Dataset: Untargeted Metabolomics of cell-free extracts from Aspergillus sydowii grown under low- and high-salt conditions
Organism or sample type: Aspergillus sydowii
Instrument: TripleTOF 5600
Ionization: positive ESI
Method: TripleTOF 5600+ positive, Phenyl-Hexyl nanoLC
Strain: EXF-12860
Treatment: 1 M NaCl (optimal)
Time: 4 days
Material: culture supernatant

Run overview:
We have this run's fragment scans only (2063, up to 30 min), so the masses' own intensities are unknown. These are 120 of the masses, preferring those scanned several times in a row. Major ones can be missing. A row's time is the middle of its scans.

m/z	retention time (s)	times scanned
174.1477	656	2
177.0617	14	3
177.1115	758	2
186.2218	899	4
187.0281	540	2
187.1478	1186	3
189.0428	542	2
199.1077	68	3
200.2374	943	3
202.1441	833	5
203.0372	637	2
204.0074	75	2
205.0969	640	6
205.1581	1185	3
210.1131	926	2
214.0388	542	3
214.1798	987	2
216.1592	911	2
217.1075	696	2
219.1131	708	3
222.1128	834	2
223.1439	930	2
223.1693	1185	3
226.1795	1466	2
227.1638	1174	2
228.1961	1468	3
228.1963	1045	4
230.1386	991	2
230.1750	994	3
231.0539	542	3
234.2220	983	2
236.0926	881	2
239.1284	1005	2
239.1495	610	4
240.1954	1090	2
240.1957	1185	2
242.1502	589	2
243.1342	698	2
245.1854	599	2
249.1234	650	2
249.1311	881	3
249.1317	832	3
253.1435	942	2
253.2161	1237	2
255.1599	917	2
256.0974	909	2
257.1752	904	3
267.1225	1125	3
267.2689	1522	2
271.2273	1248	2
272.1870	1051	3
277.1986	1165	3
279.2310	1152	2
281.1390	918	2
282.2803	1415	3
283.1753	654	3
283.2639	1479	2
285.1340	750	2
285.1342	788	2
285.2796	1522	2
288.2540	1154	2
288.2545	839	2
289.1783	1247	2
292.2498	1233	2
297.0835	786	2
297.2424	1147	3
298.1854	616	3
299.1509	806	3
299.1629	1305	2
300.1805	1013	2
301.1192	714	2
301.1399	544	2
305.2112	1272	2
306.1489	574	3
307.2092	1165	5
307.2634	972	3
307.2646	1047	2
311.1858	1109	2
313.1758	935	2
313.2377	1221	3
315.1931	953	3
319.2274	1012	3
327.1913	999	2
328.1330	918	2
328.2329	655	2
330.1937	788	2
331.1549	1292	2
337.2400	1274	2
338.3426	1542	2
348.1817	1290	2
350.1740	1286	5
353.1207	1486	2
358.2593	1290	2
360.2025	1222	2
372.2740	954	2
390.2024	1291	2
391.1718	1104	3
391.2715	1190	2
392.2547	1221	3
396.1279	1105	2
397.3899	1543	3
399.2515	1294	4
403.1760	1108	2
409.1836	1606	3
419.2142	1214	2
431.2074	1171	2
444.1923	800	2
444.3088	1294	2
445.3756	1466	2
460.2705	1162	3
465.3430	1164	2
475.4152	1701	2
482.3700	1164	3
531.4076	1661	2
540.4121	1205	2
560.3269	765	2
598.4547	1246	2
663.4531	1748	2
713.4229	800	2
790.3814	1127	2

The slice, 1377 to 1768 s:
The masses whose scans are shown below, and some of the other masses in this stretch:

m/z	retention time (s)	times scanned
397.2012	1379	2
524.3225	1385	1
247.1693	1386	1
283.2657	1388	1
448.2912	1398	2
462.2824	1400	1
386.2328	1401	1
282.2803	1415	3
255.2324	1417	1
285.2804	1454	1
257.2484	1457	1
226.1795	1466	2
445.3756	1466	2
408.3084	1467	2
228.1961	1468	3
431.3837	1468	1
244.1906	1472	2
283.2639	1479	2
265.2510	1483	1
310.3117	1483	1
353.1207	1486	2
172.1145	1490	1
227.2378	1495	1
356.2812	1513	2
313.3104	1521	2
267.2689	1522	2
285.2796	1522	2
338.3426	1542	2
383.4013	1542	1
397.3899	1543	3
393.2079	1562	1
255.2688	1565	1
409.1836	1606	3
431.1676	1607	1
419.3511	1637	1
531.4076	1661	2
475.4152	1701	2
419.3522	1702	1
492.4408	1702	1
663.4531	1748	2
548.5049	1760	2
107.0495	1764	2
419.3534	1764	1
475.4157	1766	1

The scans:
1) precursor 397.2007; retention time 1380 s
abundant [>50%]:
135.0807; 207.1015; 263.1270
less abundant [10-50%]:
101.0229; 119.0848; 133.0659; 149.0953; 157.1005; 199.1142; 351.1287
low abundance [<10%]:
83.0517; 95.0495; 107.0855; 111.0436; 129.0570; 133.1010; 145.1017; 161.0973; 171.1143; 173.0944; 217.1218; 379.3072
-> Small ions: 145.1017 C11H13+, 107.0855 C8H11+. Formula: undetermined. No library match.

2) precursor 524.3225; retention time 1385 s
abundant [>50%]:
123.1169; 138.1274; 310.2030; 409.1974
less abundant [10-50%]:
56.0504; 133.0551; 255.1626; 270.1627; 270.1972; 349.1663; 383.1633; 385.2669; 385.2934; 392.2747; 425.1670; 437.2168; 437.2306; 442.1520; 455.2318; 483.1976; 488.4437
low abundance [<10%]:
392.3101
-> Small ions: 123.1169 C9H15+, 56.0504 C3H6N+. Formula: undetermined. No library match.

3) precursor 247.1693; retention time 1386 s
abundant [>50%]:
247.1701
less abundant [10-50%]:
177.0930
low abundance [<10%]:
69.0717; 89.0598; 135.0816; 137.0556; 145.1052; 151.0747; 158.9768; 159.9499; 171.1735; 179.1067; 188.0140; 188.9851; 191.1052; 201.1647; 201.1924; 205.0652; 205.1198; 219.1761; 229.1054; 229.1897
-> Tentative composition C16H23O2+.

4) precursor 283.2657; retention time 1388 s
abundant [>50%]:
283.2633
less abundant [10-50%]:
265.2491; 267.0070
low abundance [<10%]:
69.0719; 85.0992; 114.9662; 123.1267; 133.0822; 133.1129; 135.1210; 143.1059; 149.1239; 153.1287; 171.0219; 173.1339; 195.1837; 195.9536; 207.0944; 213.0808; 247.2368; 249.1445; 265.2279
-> Tentative composition C18H35O2+. This scan alone may not settle the call.

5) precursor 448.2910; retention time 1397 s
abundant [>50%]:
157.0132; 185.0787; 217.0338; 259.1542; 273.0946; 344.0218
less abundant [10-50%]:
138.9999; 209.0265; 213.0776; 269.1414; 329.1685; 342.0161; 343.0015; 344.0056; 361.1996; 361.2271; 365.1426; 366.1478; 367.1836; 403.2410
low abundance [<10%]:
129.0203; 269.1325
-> Tentative composition C22H42NO8+. Some main peaks are unassigned, so the spectrum may be mixed.

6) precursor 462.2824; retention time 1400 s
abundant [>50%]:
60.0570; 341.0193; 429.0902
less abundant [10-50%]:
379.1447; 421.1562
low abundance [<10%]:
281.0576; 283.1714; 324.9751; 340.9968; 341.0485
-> Likely siloxane background ion. Confidence 0.95.

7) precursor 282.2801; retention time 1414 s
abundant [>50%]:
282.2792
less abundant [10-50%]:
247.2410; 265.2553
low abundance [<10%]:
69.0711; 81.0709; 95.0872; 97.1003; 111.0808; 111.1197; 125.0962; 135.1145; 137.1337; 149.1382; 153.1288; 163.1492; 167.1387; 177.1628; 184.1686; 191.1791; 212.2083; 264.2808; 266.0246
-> Ion formula C18H36NO+; adduct and structure open.

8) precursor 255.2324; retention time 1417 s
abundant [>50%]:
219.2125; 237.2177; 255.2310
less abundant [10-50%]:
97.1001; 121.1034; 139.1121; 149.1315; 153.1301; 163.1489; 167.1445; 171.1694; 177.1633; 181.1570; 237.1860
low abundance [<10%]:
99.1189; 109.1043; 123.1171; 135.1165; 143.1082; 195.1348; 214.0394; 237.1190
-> Likely formula C16H30O2 ([M+H]+, ion C16H31O2+).

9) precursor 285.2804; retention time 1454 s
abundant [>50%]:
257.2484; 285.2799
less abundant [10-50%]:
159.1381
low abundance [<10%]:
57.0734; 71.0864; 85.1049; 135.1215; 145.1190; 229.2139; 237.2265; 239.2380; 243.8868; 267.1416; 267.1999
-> [M+H]+ of C18H36O2; probably ethyl hexadecanoate, CCCCCCCCCCCCCCCC(=O)OCC or a near isomer. Confidence 0.89. Likely class: Fatty Acyls.
Fragment ions: 285.2799 precursor; 257.2484 C16H33O2+ loss of C2H4; 239.2380 C16H31O+ loss of C2H6O; 159.1381 C9H19O2+ loss of C9H18; 71.0864 C5H11+
Chance of each structure for C18H36O2 [M+H]+: ethyl hexadecanoate, CCCCCCCCCCCCCCCC(=O)OCC, p=35%; stearic acid, CCCCCCCCCCCCCCCCCC(=O)O, p=5%; something else, p=60%

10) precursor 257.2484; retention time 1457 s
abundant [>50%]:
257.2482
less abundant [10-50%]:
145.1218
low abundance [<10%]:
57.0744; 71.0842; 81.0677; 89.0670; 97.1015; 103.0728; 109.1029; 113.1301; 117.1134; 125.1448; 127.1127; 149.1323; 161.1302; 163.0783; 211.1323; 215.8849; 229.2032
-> Likely formula C16H32O2 ([M+H]+, ion C16H33O2+).

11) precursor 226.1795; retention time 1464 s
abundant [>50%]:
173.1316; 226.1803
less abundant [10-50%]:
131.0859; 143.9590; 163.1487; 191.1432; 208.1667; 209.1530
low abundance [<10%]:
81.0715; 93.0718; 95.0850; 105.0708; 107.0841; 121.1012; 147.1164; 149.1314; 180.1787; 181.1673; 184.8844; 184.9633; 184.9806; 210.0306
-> Ion formula C13H24NO2+; adduct and structure open. Confidence 1.00.
Fragment ions: 226.1803 precursor; 209.1530 C13H21O2+ loss of NH3; 191.1432 C13H19O+ loss of H2O + NH3; 173.1316 C13H17+ loss of 2 H2O + NH3; 163.1487 C12H19+ loss of CH5NO2; 149.1314 C11H17+ loss of C2H7NO2; 147.1164 C11H15+; 131.0859 C10H11+; 121.1012 C9H13+ loss of C4H11NO2; 95.0850 C7H11+ loss of C6H13NO2

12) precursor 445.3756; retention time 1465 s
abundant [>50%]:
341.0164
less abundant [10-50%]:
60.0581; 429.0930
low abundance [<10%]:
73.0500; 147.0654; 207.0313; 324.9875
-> Likely siloxane background ion. Confidence 0.95.

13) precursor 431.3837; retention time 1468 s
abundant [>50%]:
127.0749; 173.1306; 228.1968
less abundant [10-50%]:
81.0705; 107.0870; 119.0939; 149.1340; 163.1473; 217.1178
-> Small ions: 149.1340 C11H17+, 107.0870 C8H11+, 81.0705 C6H9+. Formula: undetermined. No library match.

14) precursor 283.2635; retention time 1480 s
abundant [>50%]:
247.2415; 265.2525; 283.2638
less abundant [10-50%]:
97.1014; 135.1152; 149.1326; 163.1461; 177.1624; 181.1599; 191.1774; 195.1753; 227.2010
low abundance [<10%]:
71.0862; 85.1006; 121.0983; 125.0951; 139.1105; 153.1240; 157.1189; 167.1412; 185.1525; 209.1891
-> Ion formula C18H35O2+; adduct and structure open. Confidence 1.00.
Fragment ions: 283.2638 precursor; 265.2525 C18H33O+ loss of H2O; 247.2415 C18H31+ loss of 2 H2O; 227.2010 C14H27O2+ loss of C4H8; 209.1891 C14H25O+ loss of C4H10O; 195.1753 C13H23O+ loss of C5H12O; 185.1525 C11H21O2+ loss of C7H14; 181.1599 C12H21O+ loss of C6H14O; 149.1326 C11H17+; 125.0951 C8H13O+ loss of C10H22O; 97.1014 C7H13+ loss of C11H22O2; 85.1006 C6H13+ loss of C12H22O2; 71.0862 C5H11+

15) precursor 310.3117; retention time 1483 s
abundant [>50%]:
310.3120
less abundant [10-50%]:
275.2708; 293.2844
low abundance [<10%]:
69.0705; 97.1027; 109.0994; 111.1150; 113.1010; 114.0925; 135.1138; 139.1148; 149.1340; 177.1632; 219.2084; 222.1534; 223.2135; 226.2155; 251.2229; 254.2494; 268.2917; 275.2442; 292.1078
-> Likely formula C20H39NO ([M+H]+, ion C20H40NO+). Confidence 0.75.
Fragment ions: 310.3120 precursor; 293.2844 C20H37O+ loss of NH3; 254.2494 C16H32NO+ loss of C4H8; 226.2155 C14H28NO+ loss of C6H12; 149.1340 C11H17+; 114.0925 C6H12NO+ loss of C14H28; 97.1027 C7H13+; 69.0705 C5H9+

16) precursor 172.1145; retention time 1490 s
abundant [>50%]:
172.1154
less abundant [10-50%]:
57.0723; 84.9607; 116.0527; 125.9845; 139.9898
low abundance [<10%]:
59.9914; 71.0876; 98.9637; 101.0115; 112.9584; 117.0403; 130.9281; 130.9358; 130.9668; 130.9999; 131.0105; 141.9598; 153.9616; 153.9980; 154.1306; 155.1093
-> Likely formula C9H17NS ([M+H]+, ion C9H18NS+).

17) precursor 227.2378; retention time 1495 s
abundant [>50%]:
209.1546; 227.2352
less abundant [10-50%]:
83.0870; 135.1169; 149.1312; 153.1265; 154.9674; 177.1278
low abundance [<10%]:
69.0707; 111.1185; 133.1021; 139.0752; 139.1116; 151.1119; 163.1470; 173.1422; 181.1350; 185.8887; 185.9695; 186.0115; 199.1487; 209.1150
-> Likely formula C15H30O ([M+H]+, ion C15H31O+).

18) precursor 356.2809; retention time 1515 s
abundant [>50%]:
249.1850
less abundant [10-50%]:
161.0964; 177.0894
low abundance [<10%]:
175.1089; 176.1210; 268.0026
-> Tentative composition C20H38NO4+. This scan alone may not settle the call. Some main peaks are unassigned, so the spectrum may be mixed.

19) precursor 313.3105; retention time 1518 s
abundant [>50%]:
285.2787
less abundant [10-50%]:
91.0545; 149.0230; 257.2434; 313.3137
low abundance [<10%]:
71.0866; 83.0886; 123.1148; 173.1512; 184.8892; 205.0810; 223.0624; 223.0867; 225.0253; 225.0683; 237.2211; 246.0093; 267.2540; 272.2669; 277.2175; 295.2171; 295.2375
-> Tentative composition C20H41O2+. Confidence 0.70.
Fragment ions: 313.3137 precursor; 285.2787 C18H37O2+ loss of C2H4
Chance of each structure for C20H40O2 [M+H]+: ethyl stearate, CCCCCCCCCCCCCCCCCC(=O)OCC, p=43%; something else, p=57%

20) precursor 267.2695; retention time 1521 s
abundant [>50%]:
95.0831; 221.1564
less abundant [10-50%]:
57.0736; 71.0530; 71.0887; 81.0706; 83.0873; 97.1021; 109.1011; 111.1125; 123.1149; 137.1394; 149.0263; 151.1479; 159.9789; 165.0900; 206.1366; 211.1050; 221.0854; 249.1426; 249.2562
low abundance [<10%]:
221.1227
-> Small ions: 109.1011 C8H13+, 97.1021 C7H13+, 81.0706 C6H9+. Formula: undetermined. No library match.

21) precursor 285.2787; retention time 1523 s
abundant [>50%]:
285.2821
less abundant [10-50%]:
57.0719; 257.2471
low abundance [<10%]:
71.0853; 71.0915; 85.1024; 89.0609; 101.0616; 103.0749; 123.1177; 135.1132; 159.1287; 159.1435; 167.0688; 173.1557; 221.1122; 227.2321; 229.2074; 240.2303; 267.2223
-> Precursor loses C2H4 to 257.2471. Small ions: 89.0609 C4H9O2+, 85.1024 C6H13+, 71.0853 C5H11+. Candidate ion formulas, none certain: C18H37O2+ 0.34. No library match.

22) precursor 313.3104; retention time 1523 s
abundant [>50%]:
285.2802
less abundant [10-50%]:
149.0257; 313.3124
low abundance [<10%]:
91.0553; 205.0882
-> Tentative composition C20H41O2+. This scan alone may not settle the call. Confidence 0.76.
Fragment ions: 313.3124 precursor; 285.2802 C18H37O2+ loss of C2H4
Chance of each structure for C20H40O2 [M+H]+: ethyl stearate, CCCCCCCCCCCCCCCCCC(=O)OCC, p=14%; something else, p=86%

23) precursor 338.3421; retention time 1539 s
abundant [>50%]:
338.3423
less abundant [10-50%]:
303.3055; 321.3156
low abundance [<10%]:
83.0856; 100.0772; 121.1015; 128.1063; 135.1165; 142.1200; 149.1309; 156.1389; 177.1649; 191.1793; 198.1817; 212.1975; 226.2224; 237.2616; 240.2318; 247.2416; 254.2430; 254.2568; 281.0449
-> Probably FA 22:1 amide, C22H43NO, as [M+H]+. Confidence 0.71.
Fragment ions: 338.3423 precursor; 321.3156 C22H41O+ loss of NH3; 303.3055 C22H39+ loss of H2O + NH3; 240.2318 C15H30NO+ loss of C7H14; 177.1649 C13H21+; 156.1389 C9H18NO+ loss of C13H26; 135.1165 C10H15+; 128.1063 C7H14NO+; 121.1015 C9H13+; 83.0856 C6H11+

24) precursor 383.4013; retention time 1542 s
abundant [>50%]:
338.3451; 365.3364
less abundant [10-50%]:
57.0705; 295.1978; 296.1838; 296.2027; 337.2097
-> Tentative composition C24H51N2O+.

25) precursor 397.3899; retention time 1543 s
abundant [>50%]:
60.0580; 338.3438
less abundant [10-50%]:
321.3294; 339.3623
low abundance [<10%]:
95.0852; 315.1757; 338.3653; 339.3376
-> Candidate ion formulas, none certain: C23H49N4O+ 0.44. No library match.

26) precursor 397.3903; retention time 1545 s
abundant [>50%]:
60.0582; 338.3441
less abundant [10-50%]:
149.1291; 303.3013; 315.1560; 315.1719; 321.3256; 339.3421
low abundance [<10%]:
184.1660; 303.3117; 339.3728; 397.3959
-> Candidate ion formulas, none certain: C23H49N4O+ 0.33. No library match.

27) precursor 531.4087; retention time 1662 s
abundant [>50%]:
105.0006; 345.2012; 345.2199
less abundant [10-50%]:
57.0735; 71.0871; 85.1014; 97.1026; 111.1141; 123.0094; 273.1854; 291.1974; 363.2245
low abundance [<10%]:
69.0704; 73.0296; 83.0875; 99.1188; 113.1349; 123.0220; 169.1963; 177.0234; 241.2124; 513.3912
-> [M+H]+ of C30H58O5S; probably CCCCCCCCCCCCOC(=O)CCSCCC(=O)OCCCCCCC(O)CCCCC or a near isomer. This scan alone may not settle the call. Confidence 0.70.
Fragment ions: 273.1854 C18H25O2+; 169.1963 C12H25+; 105.0006 C3H5O2S+; 97.1026 C7H13+; 85.1014 C6H13+; 73.0296 C3H5O2+; 69.0704 C5H9+
Chance of each structure for C30H58O5S [M+H]+: CCCCCCCCCCCCOC(=O)CCSCCC(=O)OCCCCCCC(O)CCCCC, p=17%; Didodecyl 3,3'-sulphinylbispropionate, CCCCCCCCCCCCOC(=O)CC[S+]([O-])CCC(=O)OCCCCCCCCCCCC, p=14%; something else, p=69%

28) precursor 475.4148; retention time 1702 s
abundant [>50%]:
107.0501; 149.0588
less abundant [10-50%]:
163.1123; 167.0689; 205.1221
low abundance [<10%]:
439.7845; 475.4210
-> [M+H]+ of C31H54O3; a weak lead is octadecyl 3-(3-tert-butyl-4-hydroxyphenyl)propanoate, CCCCCCCCCCCCCCCCCCOC(=O)CCc1ccc(O)c(C(C)(C)C)c1 or something close to it. Confidence 0.52. Likely class: Fatty Acyls.
Fragment ions: 475.4210 precursor; 205.1221 C13H17O2+; 163.1123 C11H15O+; 149.0588 C9H9O2+; 107.0501 C7H7O+
Chance of each structure for C31H54O3 [M+H]+: octadecyl 3-(3-tert-butyl-4-hydroxyphenyl)propanoate, CCCCCCCCCCCCCCCCCCOC(=O)CCc1ccc(O)c(C(C)(C)C)c1, p=43%; tetradecyl 3-(3,5-ditert-butyl-4-hydroxyphenyl)propanoate, CCCCCCCCCCCCCCOC(=O)CCc1cc(C(C)(C)C)c(O)c(C(C)(C)C)c1, p=4%; something else, p=53%

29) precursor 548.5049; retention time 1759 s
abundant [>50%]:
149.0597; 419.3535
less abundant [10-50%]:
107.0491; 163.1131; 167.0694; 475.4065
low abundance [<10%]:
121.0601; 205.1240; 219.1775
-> [M+NH4]+ of C35H62O3; probably Irganox 1076, CCCCCCCCCCCCCCCCCCOC(=O)CCc1cc(C(C)(C)C)c(O)c(C(C)(C)C)c1 or a near isomer. Confidence 0.75. Likely class: Fatty Acyls.
Fragment ions: 419.3535 C27H47O3+ loss of C8H19N; 205.1240 C13H17O2+; 167.0694 C9H11O3+; 163.1131 C11H15O+; 149.0597 C9H9O2+; 107.0491 C7H7O+

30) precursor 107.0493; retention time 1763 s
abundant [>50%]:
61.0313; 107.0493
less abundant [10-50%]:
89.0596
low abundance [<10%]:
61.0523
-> Tentative composition C7H7O+. May be an in-source fragment.

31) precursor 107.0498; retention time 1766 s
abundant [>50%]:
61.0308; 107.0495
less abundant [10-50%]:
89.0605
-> Tentative composition C7H7O+. May be an in-source fragment.

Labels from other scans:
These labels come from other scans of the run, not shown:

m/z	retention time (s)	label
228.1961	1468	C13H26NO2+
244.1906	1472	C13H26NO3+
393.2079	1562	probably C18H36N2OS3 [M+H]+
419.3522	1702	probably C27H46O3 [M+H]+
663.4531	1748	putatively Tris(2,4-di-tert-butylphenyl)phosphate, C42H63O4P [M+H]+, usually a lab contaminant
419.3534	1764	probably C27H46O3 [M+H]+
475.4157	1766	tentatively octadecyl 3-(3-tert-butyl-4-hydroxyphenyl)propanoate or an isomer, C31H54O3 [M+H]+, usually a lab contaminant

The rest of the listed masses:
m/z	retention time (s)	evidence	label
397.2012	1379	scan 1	unassigned
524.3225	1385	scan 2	unassigned
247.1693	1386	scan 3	tentatively C16H23O2+
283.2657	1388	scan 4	tentatively C18H35O2+
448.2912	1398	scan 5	tentatively C22H42NO8+ (the spectrum may be mixed)
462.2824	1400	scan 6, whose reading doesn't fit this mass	unassigned
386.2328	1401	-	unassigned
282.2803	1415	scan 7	probably C18H36NO+
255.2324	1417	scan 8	probably C16H30O2 [M+H]+
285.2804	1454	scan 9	likely ethyl hexadecanoate or an isomer, C18H36O2 [M+H]+
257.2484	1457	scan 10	probably C16H32O2 [M+H]+
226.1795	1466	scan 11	C13H24NO2+
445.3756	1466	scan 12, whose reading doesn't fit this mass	unassigned
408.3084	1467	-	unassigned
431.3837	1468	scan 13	unassigned
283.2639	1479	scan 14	C18H35O2+
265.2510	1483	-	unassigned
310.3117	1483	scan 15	probably C20H39NO [M+H]+
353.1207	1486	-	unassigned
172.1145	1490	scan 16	probably C9H17NS [M+H]+
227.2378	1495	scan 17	probably C15H30O [M+H]+
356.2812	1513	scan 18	tentatively C20H38NO4+ (the spectrum may be mixed)
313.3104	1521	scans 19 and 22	tentatively C20H41O2+
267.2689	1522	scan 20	unassigned
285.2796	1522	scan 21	unassigned
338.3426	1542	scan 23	likely FA 22:1 amide, C22H43NO [M+H]+, usually a lab contaminant
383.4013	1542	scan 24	tentatively C24H51N2O+
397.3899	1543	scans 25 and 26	unassigned
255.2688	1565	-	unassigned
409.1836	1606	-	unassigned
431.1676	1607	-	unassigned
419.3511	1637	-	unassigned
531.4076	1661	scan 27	likely CCCCCCCCCCCCOC(=O)CCSCCC(=O)OCCCCCCC(O)CCCCC or an isomer, C30H58O5S [M+H]+, usually a lab contaminant
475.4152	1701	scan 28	tentatively octadecyl 3-(3-tert-butyl-4-hydroxyphenyl)propanoate or an isomer, C31H54O3 [M+H]+, usually a lab contaminant
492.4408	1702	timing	probably [M+NH4]+ of the molecule that gives 475.4152 (C31H54O3), usually a lab contaminant
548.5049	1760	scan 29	likely Irganox 1076 or an isomer, C35H62O3 [M+NH4]+, usually a lab contaminant
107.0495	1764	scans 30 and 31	tentatively C7H7O+

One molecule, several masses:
- At 1701 s, 2 masses probably come from one molecule, tentatively octadecyl 3-(3-tert-butyl-4-hydroxyphenyl)propanoate or an isomer (C31H54O3), usually a lab contaminant: 475.4152 [M+H]+ and 492.4408 [M+NH4]+.